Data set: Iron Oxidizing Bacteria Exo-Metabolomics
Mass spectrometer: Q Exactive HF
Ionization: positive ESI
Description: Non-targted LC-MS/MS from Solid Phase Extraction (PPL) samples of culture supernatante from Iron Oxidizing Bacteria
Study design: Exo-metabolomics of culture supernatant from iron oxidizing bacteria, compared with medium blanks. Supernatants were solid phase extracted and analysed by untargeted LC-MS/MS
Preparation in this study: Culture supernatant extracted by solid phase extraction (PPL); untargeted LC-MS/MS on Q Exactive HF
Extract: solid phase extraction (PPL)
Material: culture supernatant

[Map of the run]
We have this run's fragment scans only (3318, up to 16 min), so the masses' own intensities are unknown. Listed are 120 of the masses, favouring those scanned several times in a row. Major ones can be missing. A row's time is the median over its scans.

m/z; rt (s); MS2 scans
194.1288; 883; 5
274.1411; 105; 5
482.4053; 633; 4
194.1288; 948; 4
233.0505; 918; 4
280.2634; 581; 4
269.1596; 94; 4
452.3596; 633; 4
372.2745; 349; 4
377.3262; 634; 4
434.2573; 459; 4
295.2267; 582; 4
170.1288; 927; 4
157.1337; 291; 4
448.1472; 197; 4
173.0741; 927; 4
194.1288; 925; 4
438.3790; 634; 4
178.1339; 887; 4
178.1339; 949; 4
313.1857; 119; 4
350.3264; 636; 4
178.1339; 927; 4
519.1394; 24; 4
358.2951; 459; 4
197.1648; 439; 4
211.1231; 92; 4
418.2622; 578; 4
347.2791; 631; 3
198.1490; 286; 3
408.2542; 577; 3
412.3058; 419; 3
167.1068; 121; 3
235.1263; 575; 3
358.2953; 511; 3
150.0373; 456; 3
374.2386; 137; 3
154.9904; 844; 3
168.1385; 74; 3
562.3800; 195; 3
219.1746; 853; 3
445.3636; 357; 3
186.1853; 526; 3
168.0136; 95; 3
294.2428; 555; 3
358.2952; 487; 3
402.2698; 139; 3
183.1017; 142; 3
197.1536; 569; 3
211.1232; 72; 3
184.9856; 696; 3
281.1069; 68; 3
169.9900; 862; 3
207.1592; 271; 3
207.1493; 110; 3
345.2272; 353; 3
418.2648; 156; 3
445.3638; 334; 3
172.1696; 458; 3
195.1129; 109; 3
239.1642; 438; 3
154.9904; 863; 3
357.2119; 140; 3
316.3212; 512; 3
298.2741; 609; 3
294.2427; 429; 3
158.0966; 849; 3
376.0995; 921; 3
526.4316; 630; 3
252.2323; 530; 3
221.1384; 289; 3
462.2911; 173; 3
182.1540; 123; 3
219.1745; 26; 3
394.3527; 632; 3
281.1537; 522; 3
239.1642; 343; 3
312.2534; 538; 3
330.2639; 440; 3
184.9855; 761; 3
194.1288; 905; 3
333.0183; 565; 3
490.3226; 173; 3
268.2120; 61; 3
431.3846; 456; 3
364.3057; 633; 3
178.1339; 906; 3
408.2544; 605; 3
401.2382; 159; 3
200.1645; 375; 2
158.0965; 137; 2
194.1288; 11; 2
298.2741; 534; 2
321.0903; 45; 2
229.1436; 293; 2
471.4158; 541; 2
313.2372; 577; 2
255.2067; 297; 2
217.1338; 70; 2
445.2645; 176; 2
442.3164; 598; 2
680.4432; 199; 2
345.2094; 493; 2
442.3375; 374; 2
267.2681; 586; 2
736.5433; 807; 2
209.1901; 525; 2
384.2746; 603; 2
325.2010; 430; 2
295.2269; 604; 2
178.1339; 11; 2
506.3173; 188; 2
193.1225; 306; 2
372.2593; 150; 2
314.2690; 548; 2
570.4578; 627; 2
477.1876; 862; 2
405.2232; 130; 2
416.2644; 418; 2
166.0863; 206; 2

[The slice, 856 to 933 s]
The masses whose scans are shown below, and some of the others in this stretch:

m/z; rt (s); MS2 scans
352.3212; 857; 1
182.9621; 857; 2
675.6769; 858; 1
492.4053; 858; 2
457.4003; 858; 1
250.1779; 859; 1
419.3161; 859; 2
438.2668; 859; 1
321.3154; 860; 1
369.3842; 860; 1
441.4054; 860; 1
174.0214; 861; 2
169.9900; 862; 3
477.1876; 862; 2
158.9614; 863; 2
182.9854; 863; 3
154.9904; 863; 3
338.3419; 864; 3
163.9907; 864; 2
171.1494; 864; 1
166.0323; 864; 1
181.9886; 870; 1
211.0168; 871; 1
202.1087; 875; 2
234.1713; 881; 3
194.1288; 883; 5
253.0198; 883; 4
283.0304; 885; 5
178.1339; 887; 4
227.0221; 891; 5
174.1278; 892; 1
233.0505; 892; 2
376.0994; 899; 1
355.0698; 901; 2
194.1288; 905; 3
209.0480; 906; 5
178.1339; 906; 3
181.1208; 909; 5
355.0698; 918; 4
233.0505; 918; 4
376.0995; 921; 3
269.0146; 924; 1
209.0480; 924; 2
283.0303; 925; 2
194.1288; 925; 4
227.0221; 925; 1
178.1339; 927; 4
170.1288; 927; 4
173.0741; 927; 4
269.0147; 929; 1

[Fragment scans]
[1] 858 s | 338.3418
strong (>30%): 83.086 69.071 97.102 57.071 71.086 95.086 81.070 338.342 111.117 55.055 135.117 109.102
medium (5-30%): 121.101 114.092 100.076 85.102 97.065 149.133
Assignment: The ion is C22H44NO+. Confidence 1.00. Class: Fatty Acyls. May be an in-source fragment.
Peak assignments:
- 55.055 C4H7+
- 57.071 C4H9+
- 69.071 C5H9+
- 71.086 C5H11+
- 81.070 C6H9+
- 83.086 C6H11+
- 85.102 C6H13+
- 95.086 C7H11+
- 97.065 C6H9O+
- 97.102 C7H13+
- 100.076 C5H10NO+
- 109.102 C8H13+
- 111.117 C8H15+
- 114.092 C6H12NO+
- 121.101 C9H13+
- 135.117 C10H15+
- 149.133 C11H17+
- 338.342 C22H44NO+ precursor

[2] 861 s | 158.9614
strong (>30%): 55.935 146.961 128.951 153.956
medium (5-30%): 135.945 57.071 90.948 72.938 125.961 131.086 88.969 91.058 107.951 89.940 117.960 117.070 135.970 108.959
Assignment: Reads as salt cluster ion. Confidence 0.80.

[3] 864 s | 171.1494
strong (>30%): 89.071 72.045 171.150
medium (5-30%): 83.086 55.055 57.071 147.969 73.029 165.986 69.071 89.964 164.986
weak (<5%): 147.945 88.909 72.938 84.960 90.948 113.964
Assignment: [M+H]+ of C9H18N2O; best candidate, uncertain: 3-Cyclohexyl-1,1-dimethylurea, CN(C)C(=O)NC1CCCCC1. Confidence 0.69.
Peak assignments:
- 55.055 C4H7+
- 57.071 C4H9+
- 69.071 C5H9+
- 72.045 C3H6NO+ loss of C6H13N
- 83.086 C6H11+ loss of C3H8N2O
- 89.071 C3H9N2O+ loss of C6H10
- 171.150 C9H19N2O+ precursor
Ranked candidates for C9H18N2O [M+H]+:
- 3-Cyclohexyl-1,1-dimethylurea, CN(C)C(=O)NC1CCCCC1 (69%)
- none of these (31%)

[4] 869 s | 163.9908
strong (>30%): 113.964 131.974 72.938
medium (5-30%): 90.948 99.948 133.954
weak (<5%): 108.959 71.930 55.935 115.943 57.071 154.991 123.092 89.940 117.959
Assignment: Reads as inorganic or metal-containing ion. Confidence 0.80.

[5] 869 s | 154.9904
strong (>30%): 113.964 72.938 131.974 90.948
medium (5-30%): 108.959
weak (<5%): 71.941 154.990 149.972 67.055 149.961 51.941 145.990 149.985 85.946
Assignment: Reads as inorganic or metal-containing ion. Confidence 0.80.

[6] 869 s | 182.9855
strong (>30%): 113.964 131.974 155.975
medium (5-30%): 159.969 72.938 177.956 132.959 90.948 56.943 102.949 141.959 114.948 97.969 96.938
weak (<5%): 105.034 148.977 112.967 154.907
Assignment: Reads as inorganic or metal-containing ion. Confidence 0.80.

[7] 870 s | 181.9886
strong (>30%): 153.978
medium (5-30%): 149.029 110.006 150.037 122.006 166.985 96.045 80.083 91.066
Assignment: Reads as inorganic or metal-containing ion. A better scan would help confirm this. Confidence 0.77.

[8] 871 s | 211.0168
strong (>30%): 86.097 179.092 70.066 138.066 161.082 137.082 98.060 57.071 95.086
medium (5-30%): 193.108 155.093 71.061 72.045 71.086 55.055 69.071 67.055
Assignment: Fragments with one fitting formula: 67.055 C5H7+.

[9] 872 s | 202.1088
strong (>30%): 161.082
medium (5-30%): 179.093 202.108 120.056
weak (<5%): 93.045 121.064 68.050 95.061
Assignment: The ion is C10H12N5+. Confidence 0.99.
Peak assignments:
- 93.045 C5H5N2+
- 120.056 C6H6N3+ loss of C4H6N2
- 161.082 C8H9N4+ loss of C2H3N
- 202.108 C10H12N5+ precursor

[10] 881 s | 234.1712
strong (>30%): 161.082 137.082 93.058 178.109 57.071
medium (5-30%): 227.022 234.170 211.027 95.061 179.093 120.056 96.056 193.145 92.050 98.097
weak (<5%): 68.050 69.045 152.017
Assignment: Likely formula C12H19N5 ([M+H]+, ion C12H20N5+). Confidence 0.74.
Peak assignments:
- 57.071 C4H9+
- 68.050 C4H6N+
- 92.050 C6H6N+
- 93.058 C6H7N+•
- 96.056 C4H6N3+
- 98.097 C6H12N+
- 120.056 C6H6N3+
- 137.082 C6H9N4+ loss of C6H11N
- 161.082 C8H9N4+ loss of C4H11N
- 178.109 C8H12N5+ loss of C4H8
- 193.145 C10H17N4+ loss of C2H3N
- 234.170 C12H20N5+ precursor

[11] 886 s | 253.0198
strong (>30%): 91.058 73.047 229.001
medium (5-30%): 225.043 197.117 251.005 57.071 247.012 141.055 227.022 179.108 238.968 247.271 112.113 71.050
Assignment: Reads as iron adduct ion (FeC7H17O4S+). Confidence 0.92.

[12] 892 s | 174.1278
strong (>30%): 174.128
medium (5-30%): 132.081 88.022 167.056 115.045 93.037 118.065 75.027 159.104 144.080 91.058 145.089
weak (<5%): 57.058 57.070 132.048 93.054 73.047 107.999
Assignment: [M+H]+ of C12H15N; best candidate, uncertain: 2,2,4-Trimethyl-1,2-dihydroquinoline, CC1=CC(C)(C)Nc2ccccc21.

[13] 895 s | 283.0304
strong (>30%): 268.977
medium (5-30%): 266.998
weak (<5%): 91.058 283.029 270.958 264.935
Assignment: Reads as inorganic or metal-containing ion. Confidence 0.80.

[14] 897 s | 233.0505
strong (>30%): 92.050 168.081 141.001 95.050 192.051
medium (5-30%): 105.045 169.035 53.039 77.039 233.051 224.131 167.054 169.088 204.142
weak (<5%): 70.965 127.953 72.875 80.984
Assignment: Precursor loses CH2O2 + H2O to 169.035. Fragments with one fitting formula: 105.045 C6H5N2+, 92.050 C6H6N+, 77.039 C6H5+.

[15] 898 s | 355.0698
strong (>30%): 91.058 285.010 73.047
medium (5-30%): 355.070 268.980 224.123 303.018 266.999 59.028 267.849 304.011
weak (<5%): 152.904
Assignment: Reads as siloxane background ion. Confidence 0.95.

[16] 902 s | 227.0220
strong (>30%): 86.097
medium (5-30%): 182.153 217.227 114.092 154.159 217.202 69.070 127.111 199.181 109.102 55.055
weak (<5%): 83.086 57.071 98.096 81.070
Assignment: Fragments with one fitting formula: 69.070 C5H9+.

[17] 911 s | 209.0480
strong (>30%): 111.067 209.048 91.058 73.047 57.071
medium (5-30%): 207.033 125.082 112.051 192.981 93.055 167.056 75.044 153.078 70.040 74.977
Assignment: Fragments with one fitting formula: 111.067 C4H7N4+, 93.055 C3H9O3+, 75.044 C3H7O2+, 70.040 C2H4N3+.

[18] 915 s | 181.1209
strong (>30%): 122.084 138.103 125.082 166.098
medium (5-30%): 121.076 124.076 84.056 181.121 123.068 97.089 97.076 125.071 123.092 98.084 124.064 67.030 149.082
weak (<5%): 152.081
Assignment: Fragments with one fitting formula: 166.098 C8H12N3O+, 149.082 C6H13O4+, 138.103 C7H12N3+, 125.082 C5H9N4+, 125.071 C6H9N2O+, 124.076 C7H10NO+, 123.092 C7H11N2+, 121.076 C7H9N2+, 84.056 C3H6N3+.

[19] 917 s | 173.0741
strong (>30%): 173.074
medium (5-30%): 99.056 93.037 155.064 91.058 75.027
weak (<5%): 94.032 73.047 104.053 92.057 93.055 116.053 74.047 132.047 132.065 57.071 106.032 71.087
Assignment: Candidate ion formulas, none certain: C7H13N2OS+ 0.80. Under C7H13N2OS+: assigned ions: 155.064 C7H11N2S+, 132.047 C5H10NOS+, 116.053 C5H10NS+, 106.032 C3H8NOS+, 104.053 C4H10NS+, 99.056 C4H7N2O+, 94.032 C2H8NOS+, 93.037 C3H9OS+, 91.058 C4H11S+, 75.027 C3H7S+, 57.071 C4H9+. Precursor loses H2O to 155.064.

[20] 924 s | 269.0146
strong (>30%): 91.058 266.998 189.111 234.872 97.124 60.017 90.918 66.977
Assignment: Reads as siloxane background ion. A better scan would help confirm this. Confidence 0.93.

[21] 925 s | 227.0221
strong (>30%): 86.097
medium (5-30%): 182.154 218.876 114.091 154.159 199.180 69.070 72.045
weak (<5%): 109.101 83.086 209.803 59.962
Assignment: Fragments with one fitting formula: 72.045 C3H6NO+, 69.070 C5H9+.

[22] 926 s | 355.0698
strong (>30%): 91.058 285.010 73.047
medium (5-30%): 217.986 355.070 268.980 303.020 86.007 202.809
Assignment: Reads as siloxane background ion. Confidence 0.95.

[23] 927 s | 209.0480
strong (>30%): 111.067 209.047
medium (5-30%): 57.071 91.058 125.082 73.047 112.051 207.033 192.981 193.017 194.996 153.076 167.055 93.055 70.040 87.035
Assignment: Fragments with one fitting formula: 111.067 C4H7N4+, 93.055 C3H9O3+, 70.040 C2H4N3+.

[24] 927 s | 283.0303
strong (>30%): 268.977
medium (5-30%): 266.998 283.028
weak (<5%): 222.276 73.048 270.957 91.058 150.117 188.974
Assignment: Reads as inorganic or metal-containing ion. Confidence 0.80.

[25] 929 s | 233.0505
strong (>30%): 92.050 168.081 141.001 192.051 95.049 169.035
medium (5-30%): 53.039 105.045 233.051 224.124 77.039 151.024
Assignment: Precursor loses CH2O2 + H2O to 169.035. Fragments with one fitting formula: 105.045 C6H5N2+, 92.050 C6H6N+.

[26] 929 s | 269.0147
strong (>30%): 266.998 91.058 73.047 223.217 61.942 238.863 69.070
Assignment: Reads as siloxane background ion. A better scan would help confirm this. Confidence 0.93.

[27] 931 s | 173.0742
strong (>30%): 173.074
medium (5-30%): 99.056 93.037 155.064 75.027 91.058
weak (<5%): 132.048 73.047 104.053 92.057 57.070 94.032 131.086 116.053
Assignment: Precursor ion composition C7H13N2OS+; no structure assigned.
Peak assignments:
- 57.070 C4H9+
- 75.027 C3H7S+ loss of C4H6N2O
- 91.058 C4H11S+ loss of C3H2N2O
- 93.037 C3H9OS+ loss of C4H4N2
- 94.032 C2H8NOS+ loss of C5H5N
- 99.056 C4H7N2O+ loss of C3H6S
- 104.053 C4H10NS+ loss of C3H3NO
- 116.053 C5H10NS+ loss of C2H3NO
- 132.048 C5H10NOS+ loss of C2H3N
- 155.064 C7H11N2S+ loss of H2O
- 173.074 C7H13N2OS+ precursor

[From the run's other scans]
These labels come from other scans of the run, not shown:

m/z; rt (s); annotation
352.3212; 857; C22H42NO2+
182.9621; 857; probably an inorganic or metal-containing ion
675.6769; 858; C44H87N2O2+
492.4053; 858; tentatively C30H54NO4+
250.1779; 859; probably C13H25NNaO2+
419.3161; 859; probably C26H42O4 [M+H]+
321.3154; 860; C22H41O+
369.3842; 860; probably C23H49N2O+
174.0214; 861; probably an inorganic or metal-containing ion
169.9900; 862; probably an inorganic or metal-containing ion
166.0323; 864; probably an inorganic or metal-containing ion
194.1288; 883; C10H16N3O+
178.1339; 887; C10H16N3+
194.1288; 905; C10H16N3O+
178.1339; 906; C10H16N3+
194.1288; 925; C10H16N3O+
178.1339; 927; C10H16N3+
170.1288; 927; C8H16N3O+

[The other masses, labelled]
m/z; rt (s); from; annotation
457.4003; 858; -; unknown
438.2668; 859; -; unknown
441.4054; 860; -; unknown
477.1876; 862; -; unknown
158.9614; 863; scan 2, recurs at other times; probably a salt cluster ion (perhaps background, or a peak's tail)
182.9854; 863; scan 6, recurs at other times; probably an inorganic or metal-containing ion (perhaps background, or a peak's tail)
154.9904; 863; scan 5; probably an inorganic or metal-containing ion
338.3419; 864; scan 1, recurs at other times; C22H44NO+ (perhaps background, or a peak's tail)
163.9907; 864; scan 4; probably an inorganic or metal-containing ion
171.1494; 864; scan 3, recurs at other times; tentatively 3-Cyclohexyl-1,1-dimethylurea, C9H18N2O [M+H]+ (perhaps background, or a peak's tail)
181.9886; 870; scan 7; probably an inorganic or metal-containing ion
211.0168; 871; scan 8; unknown
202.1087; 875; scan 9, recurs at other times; C10H12N5+ (perhaps background, or a peak's tail)
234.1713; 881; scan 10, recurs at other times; probably C12H19N5 [M+H]+ (perhaps background, or a peak's tail)
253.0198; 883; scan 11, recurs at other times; probably an iron adduct ion (perhaps background, or a peak's tail)
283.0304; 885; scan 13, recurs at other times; probably an inorganic or metal-containing ion (perhaps background, or a peak's tail)
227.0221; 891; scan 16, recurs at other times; unknown (perhaps background, or a peak's tail)
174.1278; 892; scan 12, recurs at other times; tentatively 2,2,4-Trimethyl-1,2-dihydroquinoline, C12H15N [M+H]+, usually a lab contaminant (perhaps background, or a peak's tail)
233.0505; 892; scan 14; unknown
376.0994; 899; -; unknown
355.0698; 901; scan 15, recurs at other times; probably a siloxane background ion (perhaps background, or a peak's tail)
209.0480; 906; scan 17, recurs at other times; unknown (perhaps background, or a peak's tail)
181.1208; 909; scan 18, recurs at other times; unknown (perhaps background, or a peak's tail)
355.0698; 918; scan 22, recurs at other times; probably a siloxane background ion (perhaps background, or a peak's tail)
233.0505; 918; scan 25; unknown
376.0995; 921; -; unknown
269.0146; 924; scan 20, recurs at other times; probably a siloxane background ion (perhaps background, or a peak's tail)
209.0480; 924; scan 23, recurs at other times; unknown (perhaps background, or a peak's tail)
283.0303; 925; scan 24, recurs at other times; probably an inorganic or metal-containing ion (perhaps background, or a peak's tail)
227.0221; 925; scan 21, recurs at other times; unknown (perhaps background, or a peak's tail)
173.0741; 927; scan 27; C7H13N2OS+
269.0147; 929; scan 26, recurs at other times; probably a siloxane background ion (perhaps background, or a peak's tail)